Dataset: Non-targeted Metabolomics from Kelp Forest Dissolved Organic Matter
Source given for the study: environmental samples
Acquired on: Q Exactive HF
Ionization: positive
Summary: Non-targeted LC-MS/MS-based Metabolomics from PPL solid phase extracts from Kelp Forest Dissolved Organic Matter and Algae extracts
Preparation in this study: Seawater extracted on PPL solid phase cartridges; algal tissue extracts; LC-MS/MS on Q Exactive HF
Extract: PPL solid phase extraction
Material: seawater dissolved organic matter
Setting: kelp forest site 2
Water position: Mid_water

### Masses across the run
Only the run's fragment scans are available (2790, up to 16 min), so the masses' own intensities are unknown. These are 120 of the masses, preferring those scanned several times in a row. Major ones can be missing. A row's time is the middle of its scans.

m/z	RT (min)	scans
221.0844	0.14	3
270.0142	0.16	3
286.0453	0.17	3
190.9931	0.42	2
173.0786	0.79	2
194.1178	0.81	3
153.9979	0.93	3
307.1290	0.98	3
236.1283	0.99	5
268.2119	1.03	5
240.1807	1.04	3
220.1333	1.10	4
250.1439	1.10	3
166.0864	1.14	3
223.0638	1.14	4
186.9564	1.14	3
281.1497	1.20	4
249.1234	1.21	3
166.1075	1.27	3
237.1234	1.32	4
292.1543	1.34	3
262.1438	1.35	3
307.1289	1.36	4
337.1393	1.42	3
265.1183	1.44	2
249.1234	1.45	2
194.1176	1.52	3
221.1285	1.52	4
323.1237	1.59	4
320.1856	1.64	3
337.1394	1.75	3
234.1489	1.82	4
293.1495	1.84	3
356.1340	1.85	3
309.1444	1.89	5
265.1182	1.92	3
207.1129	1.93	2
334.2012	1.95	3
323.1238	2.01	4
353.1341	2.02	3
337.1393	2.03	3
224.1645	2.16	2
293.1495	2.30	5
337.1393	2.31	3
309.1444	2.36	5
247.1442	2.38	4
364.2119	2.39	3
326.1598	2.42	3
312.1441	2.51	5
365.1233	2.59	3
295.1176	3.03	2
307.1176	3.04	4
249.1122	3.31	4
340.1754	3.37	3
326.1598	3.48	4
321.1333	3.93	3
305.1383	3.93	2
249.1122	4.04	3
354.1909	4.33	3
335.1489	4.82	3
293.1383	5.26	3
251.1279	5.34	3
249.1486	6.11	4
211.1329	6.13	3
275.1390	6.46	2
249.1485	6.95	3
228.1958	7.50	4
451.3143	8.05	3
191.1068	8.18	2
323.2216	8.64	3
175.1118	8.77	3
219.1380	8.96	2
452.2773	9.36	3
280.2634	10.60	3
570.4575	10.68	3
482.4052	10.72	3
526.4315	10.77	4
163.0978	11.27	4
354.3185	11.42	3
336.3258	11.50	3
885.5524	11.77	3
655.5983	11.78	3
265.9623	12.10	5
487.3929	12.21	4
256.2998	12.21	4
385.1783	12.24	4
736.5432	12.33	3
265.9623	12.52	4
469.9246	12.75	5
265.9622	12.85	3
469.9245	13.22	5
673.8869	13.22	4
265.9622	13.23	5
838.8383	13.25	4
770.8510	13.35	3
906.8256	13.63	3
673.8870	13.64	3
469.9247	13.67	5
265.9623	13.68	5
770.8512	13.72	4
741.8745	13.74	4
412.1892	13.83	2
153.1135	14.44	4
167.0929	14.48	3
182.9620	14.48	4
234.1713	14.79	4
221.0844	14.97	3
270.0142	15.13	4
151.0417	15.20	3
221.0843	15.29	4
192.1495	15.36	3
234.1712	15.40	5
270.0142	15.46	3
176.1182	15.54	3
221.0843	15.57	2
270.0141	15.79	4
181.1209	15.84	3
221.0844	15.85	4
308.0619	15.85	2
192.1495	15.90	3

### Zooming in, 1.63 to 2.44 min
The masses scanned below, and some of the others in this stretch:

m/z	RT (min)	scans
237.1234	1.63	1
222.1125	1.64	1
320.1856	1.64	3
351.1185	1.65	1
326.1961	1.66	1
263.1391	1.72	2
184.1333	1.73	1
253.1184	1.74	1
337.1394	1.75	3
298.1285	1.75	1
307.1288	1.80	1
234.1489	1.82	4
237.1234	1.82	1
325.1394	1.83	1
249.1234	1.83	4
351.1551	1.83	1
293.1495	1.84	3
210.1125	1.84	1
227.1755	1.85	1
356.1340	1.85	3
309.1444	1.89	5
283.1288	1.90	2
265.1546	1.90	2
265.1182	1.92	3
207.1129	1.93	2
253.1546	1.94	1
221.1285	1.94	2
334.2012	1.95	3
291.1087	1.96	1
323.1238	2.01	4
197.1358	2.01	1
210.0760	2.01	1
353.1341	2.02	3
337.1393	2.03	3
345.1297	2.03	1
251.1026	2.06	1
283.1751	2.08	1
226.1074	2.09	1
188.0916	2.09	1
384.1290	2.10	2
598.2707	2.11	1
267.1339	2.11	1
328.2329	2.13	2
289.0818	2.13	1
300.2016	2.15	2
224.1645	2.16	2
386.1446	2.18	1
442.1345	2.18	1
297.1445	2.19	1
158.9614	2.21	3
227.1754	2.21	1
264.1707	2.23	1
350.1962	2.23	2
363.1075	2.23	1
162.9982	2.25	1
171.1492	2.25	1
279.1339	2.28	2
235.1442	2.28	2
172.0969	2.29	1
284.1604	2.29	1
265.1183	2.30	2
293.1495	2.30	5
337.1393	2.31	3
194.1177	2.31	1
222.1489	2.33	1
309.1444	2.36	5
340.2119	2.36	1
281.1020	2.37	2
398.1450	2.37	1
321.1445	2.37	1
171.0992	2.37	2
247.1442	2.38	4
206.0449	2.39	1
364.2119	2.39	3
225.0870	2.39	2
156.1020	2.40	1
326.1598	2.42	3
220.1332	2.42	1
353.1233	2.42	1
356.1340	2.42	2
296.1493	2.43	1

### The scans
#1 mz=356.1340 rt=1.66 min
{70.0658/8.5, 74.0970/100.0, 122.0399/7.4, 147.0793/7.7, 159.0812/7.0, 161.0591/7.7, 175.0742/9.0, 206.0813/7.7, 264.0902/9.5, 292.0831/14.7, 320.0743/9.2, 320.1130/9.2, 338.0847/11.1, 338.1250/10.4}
Ion formula C16H22NO8+; adduct and structure open.
Peaks: 70.0658: C4H8N+; 74.0970: C4H12N+; 159.0812: C11H11O+ (loss of C5H11NO7); 206.0813: C11H12NO3+ (loss of C5H10O5); 292.0831: C14H14NO6+; 320.1130: C16H18NO6+ (loss of 2 H2O); 338.1250: C16H20NO7+ (loss of H2O)

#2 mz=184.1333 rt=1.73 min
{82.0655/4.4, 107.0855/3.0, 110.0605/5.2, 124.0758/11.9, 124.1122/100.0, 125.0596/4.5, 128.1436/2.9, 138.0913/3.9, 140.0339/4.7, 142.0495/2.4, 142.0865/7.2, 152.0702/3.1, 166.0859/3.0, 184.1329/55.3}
Ion formula C10H18NO2+; adduct and structure open.
Peaks: 82.0655: C5H8N+ (loss of C5H10O2); 110.0605: C6H8NO+ (loss of C4H10O); 124.0758: C7H10NO+ (loss of C3H8O); 124.1122: C8H14N+ (loss of C2H4O2); 125.0596: C7H9O2+ (loss of C3H9N); 142.0865: C7H12NO2+ (loss of C3H6); 184.1329: precursor

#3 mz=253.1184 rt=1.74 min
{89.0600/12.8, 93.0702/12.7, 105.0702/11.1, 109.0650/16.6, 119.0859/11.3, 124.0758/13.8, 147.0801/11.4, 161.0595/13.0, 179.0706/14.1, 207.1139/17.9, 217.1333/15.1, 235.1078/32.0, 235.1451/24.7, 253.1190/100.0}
Ion formula C12H17N2O4+; adduct and structure open.
Peaks: 89.0600: C4H9O2+ (loss of C8H8N2O2); 93.0702: C7H9+ (loss of C5H8N2O4); 105.0702: C8H9+ (loss of C4H8N2O4); 109.0650: C7H9O+ (loss of C5H8N2O3); 119.0859: C9H11+ (loss of C3H6N2O4); 124.0758: C7H10NO+ (loss of C5H7NO3); 147.0801: C10H11O+ (loss of C2H6N2O3); 161.0595: C10H9O2+ (loss of C2H8N2O2); 179.0706: C10H11O3+ (loss of C2H6N2O); 207.1139: C11H15N2O2+ (loss of CH2O2); 235.1078: C12H15N2O3+ (loss of H2O); 253.1190: precursor

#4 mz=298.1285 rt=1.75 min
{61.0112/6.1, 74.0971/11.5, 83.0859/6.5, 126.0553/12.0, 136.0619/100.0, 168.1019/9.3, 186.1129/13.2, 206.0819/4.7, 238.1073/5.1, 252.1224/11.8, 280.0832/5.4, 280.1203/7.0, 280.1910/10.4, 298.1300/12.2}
Ion C14H20NO6+, likely [M+H]+ of C14H19NO6; structure open.

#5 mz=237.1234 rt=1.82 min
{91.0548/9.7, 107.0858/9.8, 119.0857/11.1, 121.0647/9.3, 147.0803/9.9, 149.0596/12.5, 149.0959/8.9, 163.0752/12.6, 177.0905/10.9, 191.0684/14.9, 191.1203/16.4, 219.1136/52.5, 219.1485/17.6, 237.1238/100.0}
Ion formula C12H17N2O3+; adduct and structure open.
Chance of each structure for C12H16N2O3 [M+H]+: Cyclobarbital, CCC1(C2=CCCCC2)C(=O)NC(=O)NC1=O, p=9%; Hexobarbital, CN1C(=O)NC(=O)C(C)(C2=CCCCC2)C1=O, p=6%; other, p=85%
Peaks: 91.0548: C7H7+ (loss of C5H10N2O3); 107.0858: C8H11+ (loss of C4H6N2O3); 119.0857: C9H11+ (loss of C3H6N2O3); 121.0647: C8H9O+ (loss of C4H8N2O2); 147.0803: C10H11O+ (loss of C2H6N2O2); 149.0596: C9H9O2+ (loss of C3H8N2O); 149.0959: C10H13O+ (loss of C2H4N2O2); 163.0752: C10H11O2+ (loss of C2H6N2O); 219.1136: C12H15N2O2+ (loss of H2O); 237.1238: precursor

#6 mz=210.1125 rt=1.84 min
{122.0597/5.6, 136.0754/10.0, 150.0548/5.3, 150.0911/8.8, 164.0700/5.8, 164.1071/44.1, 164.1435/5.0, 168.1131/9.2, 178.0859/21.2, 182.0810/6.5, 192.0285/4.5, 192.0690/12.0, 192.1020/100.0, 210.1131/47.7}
Ion C11H16NO3+, likely [M+H]+ of C11H15NO3; structure open.
Peaks: 122.0597: C7H8NO+ (loss of C4H8O2); 136.0754: C8H10NO+ (loss of C3H6O2); 150.0548: C8H8NO2+ (loss of C3H8O); 150.0911: C9H12NO+ (loss of C2H4O2); 164.1071: C10H14NO+ (loss of CH2O2); 178.0859: C10H12NO2+ (loss of CH4O); 182.0810: C9H12NO3+ (loss of C2H4); 192.1020: C11H14NO2+ (loss of H2O); 210.1131: precursor

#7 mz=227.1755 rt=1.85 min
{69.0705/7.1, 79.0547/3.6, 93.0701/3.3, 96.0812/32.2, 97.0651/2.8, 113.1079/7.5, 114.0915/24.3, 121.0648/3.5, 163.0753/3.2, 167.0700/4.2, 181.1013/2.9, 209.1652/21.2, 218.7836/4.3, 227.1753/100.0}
Ion formula C12H23N2O2+; adduct and structure open.
Peaks: 69.0705: C5H9+ (loss of C7H14N2O2); 79.0547: C6H7+ (loss of C6H16N2O2); 93.0701: C7H9+ (loss of C5H14N2O2); 96.0812: C6H10N+ (loss of C6H13NO2); 97.0651: C6H9O+ (loss of C6H14N2O); 113.1079: C6H13N2+ (loss of C6H10O2); 114.0915: C6H12NO+ (loss of C6H11NO); 121.0648: C8H9O+; 209.1652: C12H21N2O+ (loss of H2O); 227.1753: precursor

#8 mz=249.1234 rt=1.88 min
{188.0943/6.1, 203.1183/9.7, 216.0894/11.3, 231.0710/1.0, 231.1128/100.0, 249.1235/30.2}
Ion formula C13H17N2O3+; adduct and structure open.
Peaks: 203.1183: C12H15N2O+ (loss of CH2O2); 216.0894: C12H12N2O2+•; 231.1128: C13H15N2O2+ (loss of H2O); 249.1235: precursor

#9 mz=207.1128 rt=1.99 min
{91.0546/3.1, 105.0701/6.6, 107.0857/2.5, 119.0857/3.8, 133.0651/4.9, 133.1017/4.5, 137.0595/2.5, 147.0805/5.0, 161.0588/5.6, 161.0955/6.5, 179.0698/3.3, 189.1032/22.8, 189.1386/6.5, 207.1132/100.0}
Ion formula C11H15N2O2+; adduct and structure open.
Peaks: 91.0546: C7H7+ (loss of C4H8N2O2); 105.0701: C8H9+ (loss of C3H6N2O2); 107.0857: C8H11+ (loss of C3H4N2O2); 119.0857: C9H11+ (loss of C2H4N2O2); 133.0651: C9H9O+ (loss of C2H6N2O); 133.1017: C10H13+ (loss of CH2N2O2); 137.0595: C8H9O2+ (loss of C3H6N2); 147.0805: C10H11O+ (loss of CH4N2O); 189.1032: C11H13N2O+ (loss of H2O); 207.1132: precursor

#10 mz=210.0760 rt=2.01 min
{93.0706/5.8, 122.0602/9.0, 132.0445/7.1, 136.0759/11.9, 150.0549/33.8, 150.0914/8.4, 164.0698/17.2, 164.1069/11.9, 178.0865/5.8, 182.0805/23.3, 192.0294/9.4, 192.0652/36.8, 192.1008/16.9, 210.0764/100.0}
Ion C10H12NO4+, likely [M+H]+ of C10H11NO4; structure open.
Peaks: 93.0706: C7H9+ (loss of C3H3NO4); 122.0602: C7H8NO+ (loss of C3H4O3); 132.0445: C8H6NO+ (loss of C2H6O3); 136.0759: C8H10NO+ (loss of C2H2O3); 150.0549: C8H8NO2+ (loss of C2H4O2); 192.0652: C10H10NO3+ (loss of H2O); 210.0764: precursor

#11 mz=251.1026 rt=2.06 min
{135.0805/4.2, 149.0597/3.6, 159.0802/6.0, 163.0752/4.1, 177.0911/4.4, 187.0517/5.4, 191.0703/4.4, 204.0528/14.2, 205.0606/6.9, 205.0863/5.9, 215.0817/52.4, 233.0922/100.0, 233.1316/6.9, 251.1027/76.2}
Ion formula C12H15N2O4+; adduct and structure open.
Peaks: 135.0805: C9H11O+ (loss of C3H4N2O3); 159.0802: C11H11O+ (loss of CH4N2O3); 163.0752: C10H11O2+ (loss of C2H4N2O2); 177.0911: C11H13O2+ (loss of CH2N2O2); 187.0517: C10H7N2O2+; 191.0703: C11H11O3+ (loss of CH4N2O); 204.0528: C10H8N2O3+•; 205.0606: C10H9N2O3+ (loss of C2H6O); 215.0817: C12H11N2O2+ (loss of 2 H2O); 233.0922: C12H13N2O3+ (loss of H2O); 251.1027: precursor

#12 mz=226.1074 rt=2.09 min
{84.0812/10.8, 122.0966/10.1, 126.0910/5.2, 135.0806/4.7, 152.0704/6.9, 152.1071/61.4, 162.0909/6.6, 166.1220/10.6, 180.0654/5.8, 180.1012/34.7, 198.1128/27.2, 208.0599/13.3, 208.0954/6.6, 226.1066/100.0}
Ion formula C11H16NO4+; adduct and structure open.
Peaks: 84.0812: C5H10N+ (loss of C6H6O4); 122.0966: C8H12N+ (loss of C3H4O4); 126.0910: C7H12NO+ (loss of C4H4O3); 135.0806: C9H11O+ (loss of C2H5NO3); 152.0704: C8H10NO2+ (loss of C3H6O2); 152.1071: C9H14NO+ (loss of C2H2O3); 162.0909: C10H12NO+ (loss of CH2O2 + H2O); 180.0654: C9H10NO3+ (loss of C2H6O); 198.1128: C10H16NO3+ (loss of CO); 226.1066: precursor

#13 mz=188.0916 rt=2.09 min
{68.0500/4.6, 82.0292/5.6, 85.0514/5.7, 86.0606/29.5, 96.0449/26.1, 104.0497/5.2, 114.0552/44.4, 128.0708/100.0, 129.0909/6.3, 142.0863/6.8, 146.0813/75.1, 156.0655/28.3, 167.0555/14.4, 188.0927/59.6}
Ion C8H14NO4+, likely [M+H]+ of C8H13NO4; structure open.
Chance of each structure for C8H13NO4 [M+H]+: methyl (2S,4R)-1-acetyl-4-hydroxypyrrolidine-2-carboxylate, COC(=O)C1CC(O)CN1C(C)=O, p=9%; methyl (Z)-2-acetamido-4-methoxybut-2-enoate, COCC=C(NC(C)=O)C(=O)OC, p=6%; other, p=85%
Peaks: 68.0500: C4H6N+ (loss of C4H8O4); 82.0292: C4H4NO+ (loss of C4H10O3); 86.0606: C4H8NO+ (loss of C4H6O3); 96.0449: C5H6NO+ (loss of C3H8O3); 104.0497: C7H6N+; 114.0552: C5H8NO2+ (loss of C3H6O2); 128.0708: C6H10NO2+ (loss of C2H4O2); 129.0909: C7H13O2+ (loss of CHNO2); 142.0863: C7H12NO2+ (loss of CH2O2); 146.0813: C6H12NO3+ (loss of C2H2O); 156.0655: C7H10NO3+ (loss of CH4O); 188.0927: precursor

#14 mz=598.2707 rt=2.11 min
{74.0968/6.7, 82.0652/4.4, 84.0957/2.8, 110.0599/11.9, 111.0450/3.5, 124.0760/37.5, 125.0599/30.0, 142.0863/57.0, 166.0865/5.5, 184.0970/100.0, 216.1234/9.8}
Ion formula probably C25H44NO15+.
Peaks: 74.0968: C4H12N+; 82.0652: C5H8N+; 110.0599: C6H8NO+; 124.0760: C7H10NO+; 125.0599: C7H9O2+; 142.0863: C7H12NO2+; 166.0865: C9H12NO2+; 184.0970: C9H14NO3+; 216.1234: C10H18NO4+

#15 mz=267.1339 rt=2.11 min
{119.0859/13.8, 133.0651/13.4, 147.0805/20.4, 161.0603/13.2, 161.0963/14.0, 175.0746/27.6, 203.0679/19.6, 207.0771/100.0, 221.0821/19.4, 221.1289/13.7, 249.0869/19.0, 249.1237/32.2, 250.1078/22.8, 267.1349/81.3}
Ion formula probably C13H19N2O4+.
Peaks: 119.0859: C9H11+ (loss of C4H8N2O4); 133.0651: C9H9O+ (loss of C4H10N2O3); 147.0805: C10H11O+ (loss of C3H8N2O3); 161.0603: C10H9O2+ (loss of C3H10N2O2); 161.0963: C11H13O+ (loss of C2H6N2O3); 207.0771: C10H11N2O3+ (loss of C3H8O); 221.0821: C12H13O4+ (loss of CH6N2); 221.1289: C12H17N2O2+ (loss of CH2O2); 249.1237: C13H17N2O3+ (loss of H2O); 250.1078: C13H16NO4+ (loss of NH3); 267.1349: precursor

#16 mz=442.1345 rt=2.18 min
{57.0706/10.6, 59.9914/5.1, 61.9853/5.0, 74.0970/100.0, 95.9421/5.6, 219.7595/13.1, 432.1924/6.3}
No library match. Candidate ion formulas, none certain: C19H24NO11+ 0.30. Small ions: 74.0970 C4H12N+.

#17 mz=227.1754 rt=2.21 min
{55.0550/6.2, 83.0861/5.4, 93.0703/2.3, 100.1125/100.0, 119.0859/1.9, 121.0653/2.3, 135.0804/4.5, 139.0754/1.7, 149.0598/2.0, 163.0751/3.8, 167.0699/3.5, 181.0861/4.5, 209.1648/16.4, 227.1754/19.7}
Ion formula C12H23N2O2+; adduct and structure open.
Peaks: 55.0550: C4H7+ (loss of C8H16N2O2); 83.0861: C6H11+ (loss of C6H12N2O2); 100.1125: C6H14N+ (loss of C6H9NO2); 135.0804: C9H11O+; 209.1648: C12H21N2O+ (loss of H2O); 227.1754: precursor

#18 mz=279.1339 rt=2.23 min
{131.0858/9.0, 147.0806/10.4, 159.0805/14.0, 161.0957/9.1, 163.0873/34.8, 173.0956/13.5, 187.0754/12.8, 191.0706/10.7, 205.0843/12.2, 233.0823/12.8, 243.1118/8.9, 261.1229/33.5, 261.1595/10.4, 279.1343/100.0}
Ion formula probably C14H19N2O4+.
Peaks: 131.0858: C10H11+ (loss of C4H8N2O4); 147.0806: C10H11O+ (loss of C4H8N2O3); 159.0805: C11H11O+ (loss of C3H8N2O3); 161.0957: C11H13O+ (loss of C3H6N2O3); 163.0873: C9H11N2O+ (loss of C5H8O3); 187.0754: C12H11O2+ (loss of C2H8N2O2); 191.0706: C11H11O3+ (loss of C3H8N2O); 233.0823: C13H13O4+ (loss of CH6N2); 279.1343: precursor

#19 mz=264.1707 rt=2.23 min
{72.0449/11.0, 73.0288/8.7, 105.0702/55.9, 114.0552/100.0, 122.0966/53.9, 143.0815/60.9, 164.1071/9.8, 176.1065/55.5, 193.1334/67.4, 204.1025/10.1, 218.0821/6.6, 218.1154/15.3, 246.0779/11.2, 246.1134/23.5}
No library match. Formula: undetermined. Small ions: 164.1071 C10H14NO+, 143.0815 C6H11N2O2+, 122.0966 C8H12N+, 114.0552 C5H8NO2+, 105.0702 C8H9+, 73.0288 C3H5O2+, 72.0449 C3H6NO+.

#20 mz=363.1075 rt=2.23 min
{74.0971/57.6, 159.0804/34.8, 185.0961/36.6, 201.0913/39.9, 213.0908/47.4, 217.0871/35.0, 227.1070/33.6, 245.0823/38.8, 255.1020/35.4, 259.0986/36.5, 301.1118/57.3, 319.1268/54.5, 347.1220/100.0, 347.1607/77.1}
Ion formula probably C18H19O8+.
Peaks: 159.0804: C11H11O+; 185.0961: C13H13O+ (loss of C5H6O7); 201.0913: C13H13O2+ (loss of C5H6O6); 213.0908: C14H13O2+ (loss of C4H6O6); 217.0871: C13H13O3+ (loss of C5H6O5); 227.1070: C15H15O2+ (loss of C3H4O6); 245.0823: C14H13O4+ (loss of C4H6O4); 255.1020: C16H15O3+ (loss of C2H4O5)

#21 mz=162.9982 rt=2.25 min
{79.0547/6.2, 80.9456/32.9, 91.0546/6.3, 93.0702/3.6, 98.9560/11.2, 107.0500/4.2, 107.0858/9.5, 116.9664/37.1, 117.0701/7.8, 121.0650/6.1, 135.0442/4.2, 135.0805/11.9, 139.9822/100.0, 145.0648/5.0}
Likely inorganic or metal-containing ion.

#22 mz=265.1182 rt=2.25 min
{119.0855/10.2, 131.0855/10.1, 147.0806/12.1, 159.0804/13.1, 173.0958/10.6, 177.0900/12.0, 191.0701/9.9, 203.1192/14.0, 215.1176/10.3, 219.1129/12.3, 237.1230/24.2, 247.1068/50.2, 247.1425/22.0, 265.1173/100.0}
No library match. Formula: undetermined. Mass differences fit CO to 237.1230, CH2O2 to 219.1129. Small ions: 147.0806 C10H11O+, 131.0855 C10H11+, 119.0855 C9H11+.

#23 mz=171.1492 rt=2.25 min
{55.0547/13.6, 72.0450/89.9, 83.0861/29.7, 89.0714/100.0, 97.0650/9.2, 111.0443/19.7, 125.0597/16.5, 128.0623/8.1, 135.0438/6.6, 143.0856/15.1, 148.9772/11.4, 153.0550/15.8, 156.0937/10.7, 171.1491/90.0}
[M+H]+ of C9H18N2O; best candidate, uncertain: 3-Cyclohexyl-1,1-dimethylurea, CN(C)C(=O)NC1CCCCC1.
Chance of each structure for C9H18N2O [M+H]+: 3-Cyclohexyl-1,1-dimethylurea, CN(C)C(=O)NC1CCCCC1, p=60%; other, p=40%
Peaks: 55.0547: C4H7+ (loss of C5H12N2O); 72.0450: C3H6NO+ (loss of C6H13N); 83.0861: C6H11+ (loss of C3H8N2O); 89.0714: C3H9N2O+ (loss of C6H10); 97.0650: C6H9O+ (loss of C3H10N2); 171.1491: precursor

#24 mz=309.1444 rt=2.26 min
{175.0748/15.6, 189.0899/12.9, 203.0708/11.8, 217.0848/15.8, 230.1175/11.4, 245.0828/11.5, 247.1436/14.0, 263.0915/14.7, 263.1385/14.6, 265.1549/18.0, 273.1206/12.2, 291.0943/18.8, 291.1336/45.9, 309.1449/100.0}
Ion C15H21N2O5+, likely [M+H]+ of C15H20N2O5; structure open.
Peaks: 203.0708: C12H11O3+ (loss of C3H10N2O2); 230.1175: C14H16NO2+ (loss of CH5NO3); 263.0915: C14H15O5+ (loss of CH6N2); 265.1549: C14H21N2O3+ (loss of CO2); 309.1449: precursor

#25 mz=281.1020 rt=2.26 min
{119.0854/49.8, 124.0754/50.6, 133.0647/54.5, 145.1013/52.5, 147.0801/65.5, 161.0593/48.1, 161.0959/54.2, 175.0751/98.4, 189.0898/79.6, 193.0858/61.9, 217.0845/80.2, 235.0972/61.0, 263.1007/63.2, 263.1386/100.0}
Ion C14H17O6+, likely [M+H]+ of C14H16O6; structure open.
Chance of each structure for C14H16O6 [M+H]+: CC12COC(=O)C1(O)C1CC3(CC(=O)O1)C2=CCC3O, p=12%; CC12OC3(C)C4C(=O)OC1C1(C)OC4(C)C3C(=O)OC21, p=5%; CC12OC3(C)C4OC(=O)C1C1(C)OC4(C)C3C(=O)OC21, p=5%; other, p=78%
Peaks: 119.0854: C9H11+ (loss of C5H6O6); 133.0647: C9H9O+ (loss of C5H8O5); 145.1013: C11H13+ (loss of C3H4O6); 147.0801: C10H11O+ (loss of C4H6O5); 161.0593: C10H9O2+ (loss of C4H8O4); 161.0959: C11H13O+ (loss of C3H4O5); 175.0751: C11H11O2+ (loss of C3H6O4); 193.0858: C11H13O3+ (loss of C3H4O3); 235.0972: C13H15O4+ (loss of CH2O2)

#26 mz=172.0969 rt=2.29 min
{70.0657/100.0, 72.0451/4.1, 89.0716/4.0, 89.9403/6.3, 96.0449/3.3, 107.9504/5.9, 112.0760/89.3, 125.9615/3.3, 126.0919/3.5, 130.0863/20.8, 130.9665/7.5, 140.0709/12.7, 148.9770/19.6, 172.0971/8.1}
Ion C8H14NO3+, likely [M+H]+ of C8H13NO3; structure open.
Peaks: 70.0657: C4H8N+ (loss of C4H6O3); 72.0451: C3H6NO+ (loss of C5H8O2); 112.0760: C6H10NO+ (loss of C2H4O2); 130.0863: C6H12NO2+ (loss of C2H2O); 140.0709: C7H10NO2+ (loss of CH4O); 172.0971: precursor

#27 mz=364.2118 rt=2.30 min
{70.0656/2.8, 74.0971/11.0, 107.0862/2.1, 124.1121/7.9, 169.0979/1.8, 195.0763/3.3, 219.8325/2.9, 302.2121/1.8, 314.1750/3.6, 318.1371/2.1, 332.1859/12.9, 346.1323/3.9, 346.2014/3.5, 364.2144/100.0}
Ion C20H30NO5+, likely [M+H]+ of C20H29NO5; structure open.
Peaks: 70.0656: C4H8N+; 74.0971: C4H12N+; 107.0862: C8H11+; 124.1121: C8H14N+; 302.2121: C19H28NO2+ (loss of CH2O3); 314.1750: C19H24NO3+; 332.1859: C19H26NO4+ (loss of CH4O); 346.2014: C20H28NO4+ (loss of H2O); 364.2144: precursor

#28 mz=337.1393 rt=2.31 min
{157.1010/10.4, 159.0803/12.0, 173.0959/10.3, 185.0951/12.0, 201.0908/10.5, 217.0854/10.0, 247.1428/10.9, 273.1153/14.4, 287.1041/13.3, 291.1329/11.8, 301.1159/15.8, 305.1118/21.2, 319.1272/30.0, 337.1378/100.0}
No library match. Formula: undetermined.

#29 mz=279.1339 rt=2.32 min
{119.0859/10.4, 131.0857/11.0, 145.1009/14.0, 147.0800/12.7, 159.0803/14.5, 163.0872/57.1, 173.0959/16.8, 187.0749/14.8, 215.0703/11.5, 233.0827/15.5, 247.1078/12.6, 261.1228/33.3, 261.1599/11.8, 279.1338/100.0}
Ion formula probably C14H19N2O4+.
Peaks: 119.0859: C9H11+ (loss of C5H8N2O4); 131.0857: C10H11+ (loss of C4H8N2O4); 145.1009: C11H13+ (loss of C3H6N2O4); 147.0800: C10H11O+ (loss of C4H8N2O3); 159.0803: C11H11O+ (loss of C3H8N2O3); 163.0872: C9H11N2O+ (loss of C5H8O3); 173.0959: C12H13O+ (loss of C2H6N2O3); 215.0703: C13H11O3+; 247.1078: C13H15N2O3+ (loss of CH4O); 279.1338: precursor

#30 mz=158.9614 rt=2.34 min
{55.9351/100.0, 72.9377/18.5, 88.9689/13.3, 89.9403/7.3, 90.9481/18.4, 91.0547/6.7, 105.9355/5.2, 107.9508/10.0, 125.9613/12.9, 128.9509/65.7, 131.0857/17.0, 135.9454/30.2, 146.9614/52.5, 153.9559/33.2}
Likely salt cluster ion.

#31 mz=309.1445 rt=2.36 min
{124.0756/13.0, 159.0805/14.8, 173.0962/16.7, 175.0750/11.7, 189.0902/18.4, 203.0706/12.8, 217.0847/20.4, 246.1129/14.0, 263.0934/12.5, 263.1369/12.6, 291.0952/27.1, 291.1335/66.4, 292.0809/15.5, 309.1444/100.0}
Ion C15H21N2O5+, likely [M+H]+ of C15H20N2O5; structure open.
Peaks: 124.0756: C7H10NO+ (loss of C8H11NO4); 159.0805: C11H11O+ (loss of C4H10N2O4); 173.0962: C12H13O+ (loss of C3H8N2O4); 175.0750: C11H11O2+ (loss of C4H10N2O3); 203.0706: C12H11O3+ (loss of C3H10N2O2); 246.1129: C14H16NO3+ (loss of CH5NO2); 309.1444: precursor

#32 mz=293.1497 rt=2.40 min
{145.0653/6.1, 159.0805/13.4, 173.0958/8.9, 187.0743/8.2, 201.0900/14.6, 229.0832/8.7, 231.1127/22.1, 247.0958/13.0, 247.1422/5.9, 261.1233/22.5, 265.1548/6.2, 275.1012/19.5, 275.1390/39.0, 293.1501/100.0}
Ion C15H21N2O4+, likely [M+H]+ of C15H20N2O4; structure open.
Peaks: 145.0653: C10H9O+ (loss of C5H12N2O3); 159.0805: C11H11O+ (loss of C4H10N2O3); 173.0958: C12H13O+ (loss of C3H8N2O3); 231.1127: C13H15N2O2+ (loss of C2H6O2); 261.1233: C14H17N2O3+ (loss of CH4O); 265.1548: C14H21N2O3+ (loss of CO); 275.1390: C15H19N2O3+ (loss of H2O); 293.1501: precursor

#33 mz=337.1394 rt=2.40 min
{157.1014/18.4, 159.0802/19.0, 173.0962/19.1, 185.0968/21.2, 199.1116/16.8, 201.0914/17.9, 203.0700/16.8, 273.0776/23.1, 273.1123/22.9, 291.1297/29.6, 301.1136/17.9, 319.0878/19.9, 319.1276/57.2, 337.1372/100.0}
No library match. Formula: undetermined. Small ions: 173.0962 C12H13O+, 157.1014 C12H13+.

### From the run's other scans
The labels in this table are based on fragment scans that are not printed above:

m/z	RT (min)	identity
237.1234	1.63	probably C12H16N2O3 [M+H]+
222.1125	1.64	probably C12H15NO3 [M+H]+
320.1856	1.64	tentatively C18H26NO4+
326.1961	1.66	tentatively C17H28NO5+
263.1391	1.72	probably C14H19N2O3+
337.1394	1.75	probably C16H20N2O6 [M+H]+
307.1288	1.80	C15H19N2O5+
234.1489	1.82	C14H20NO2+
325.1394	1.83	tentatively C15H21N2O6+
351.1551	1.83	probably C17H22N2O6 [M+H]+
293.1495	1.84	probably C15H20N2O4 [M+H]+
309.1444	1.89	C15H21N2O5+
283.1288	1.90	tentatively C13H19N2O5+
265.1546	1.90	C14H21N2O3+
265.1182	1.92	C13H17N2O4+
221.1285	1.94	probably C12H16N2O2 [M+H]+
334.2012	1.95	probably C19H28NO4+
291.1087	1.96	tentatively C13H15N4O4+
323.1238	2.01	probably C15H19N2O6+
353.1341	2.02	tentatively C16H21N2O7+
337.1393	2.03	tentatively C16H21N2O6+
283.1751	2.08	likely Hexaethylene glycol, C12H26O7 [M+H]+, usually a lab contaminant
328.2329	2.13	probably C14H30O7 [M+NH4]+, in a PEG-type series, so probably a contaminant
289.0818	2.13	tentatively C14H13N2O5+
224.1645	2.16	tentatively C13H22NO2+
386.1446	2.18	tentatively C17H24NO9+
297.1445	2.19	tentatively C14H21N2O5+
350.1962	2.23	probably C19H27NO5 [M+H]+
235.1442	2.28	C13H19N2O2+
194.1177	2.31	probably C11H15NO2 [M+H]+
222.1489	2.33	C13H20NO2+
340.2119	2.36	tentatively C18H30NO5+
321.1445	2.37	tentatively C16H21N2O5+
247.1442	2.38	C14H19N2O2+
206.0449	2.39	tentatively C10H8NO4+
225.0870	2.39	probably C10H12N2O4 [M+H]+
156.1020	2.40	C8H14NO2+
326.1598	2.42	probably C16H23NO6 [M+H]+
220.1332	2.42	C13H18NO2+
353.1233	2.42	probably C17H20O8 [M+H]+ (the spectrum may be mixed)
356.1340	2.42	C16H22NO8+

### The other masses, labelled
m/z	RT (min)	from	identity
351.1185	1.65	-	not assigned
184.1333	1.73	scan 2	C10H18NO2+
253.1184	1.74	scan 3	C12H17N2O4+
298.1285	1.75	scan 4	probably C14H19NO6 [M+H]+
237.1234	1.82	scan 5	C12H17N2O3+
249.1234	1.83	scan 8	C13H17N2O3+
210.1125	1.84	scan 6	probably C11H15NO3 [M+H]+
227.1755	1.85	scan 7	C12H23N2O2+
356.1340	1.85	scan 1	C16H22NO8+
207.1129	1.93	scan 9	C11H15N2O2+
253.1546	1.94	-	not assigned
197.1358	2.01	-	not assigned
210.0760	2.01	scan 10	probably C10H11NO4 [M+H]+
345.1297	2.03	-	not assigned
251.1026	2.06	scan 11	C12H15N2O4+
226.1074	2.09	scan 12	C11H16NO4+
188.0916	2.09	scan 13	probably C8H13NO4 [M+H]+
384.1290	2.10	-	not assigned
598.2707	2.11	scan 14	tentatively C25H44NO15+
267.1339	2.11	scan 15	tentatively C13H19N2O4+
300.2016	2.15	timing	probably [M+NH4]+ of the molecule that gives 283.1751 (likely Hexaethylene glycol), usually a lab contaminant
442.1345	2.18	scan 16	not assigned
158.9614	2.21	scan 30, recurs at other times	probably a salt cluster ion (perhaps background, or a peak's tail)
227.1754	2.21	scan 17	C12H23N2O2+
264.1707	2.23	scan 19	not assigned
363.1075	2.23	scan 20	tentatively C18H19O8+
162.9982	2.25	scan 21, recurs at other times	probably an inorganic or metal-containing ion (perhaps background, or a peak's tail)
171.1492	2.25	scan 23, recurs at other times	tentatively 3-Cyclohexyl-1,1-dimethylurea, C9H18N2O [M+H]+ (perhaps background, or a peak's tail)
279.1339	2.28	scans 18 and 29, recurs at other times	tentatively C14H19N2O4+ (perhaps background, or a peak's tail)
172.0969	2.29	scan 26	probably C8H13NO3 [M+H]+
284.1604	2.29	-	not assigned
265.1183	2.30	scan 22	not assigned
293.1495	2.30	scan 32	probably C15H20N2O4 [M+H]+
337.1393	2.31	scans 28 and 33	not assigned
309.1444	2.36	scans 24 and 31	probably C15H20N2O5 [M+H]+
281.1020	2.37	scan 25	probably C14H16O6 [M+H]+
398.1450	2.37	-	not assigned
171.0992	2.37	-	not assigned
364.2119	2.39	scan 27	probably C20H29NO5 [M+H]+
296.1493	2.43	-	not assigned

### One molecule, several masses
- At 2.08 min, 2 masses probably come from one molecule, likely Hexaethylene glycol (C12H26O7), usually a lab contaminant: 283.1751 [M+H]+ and 300.2016 [M+NH4]+.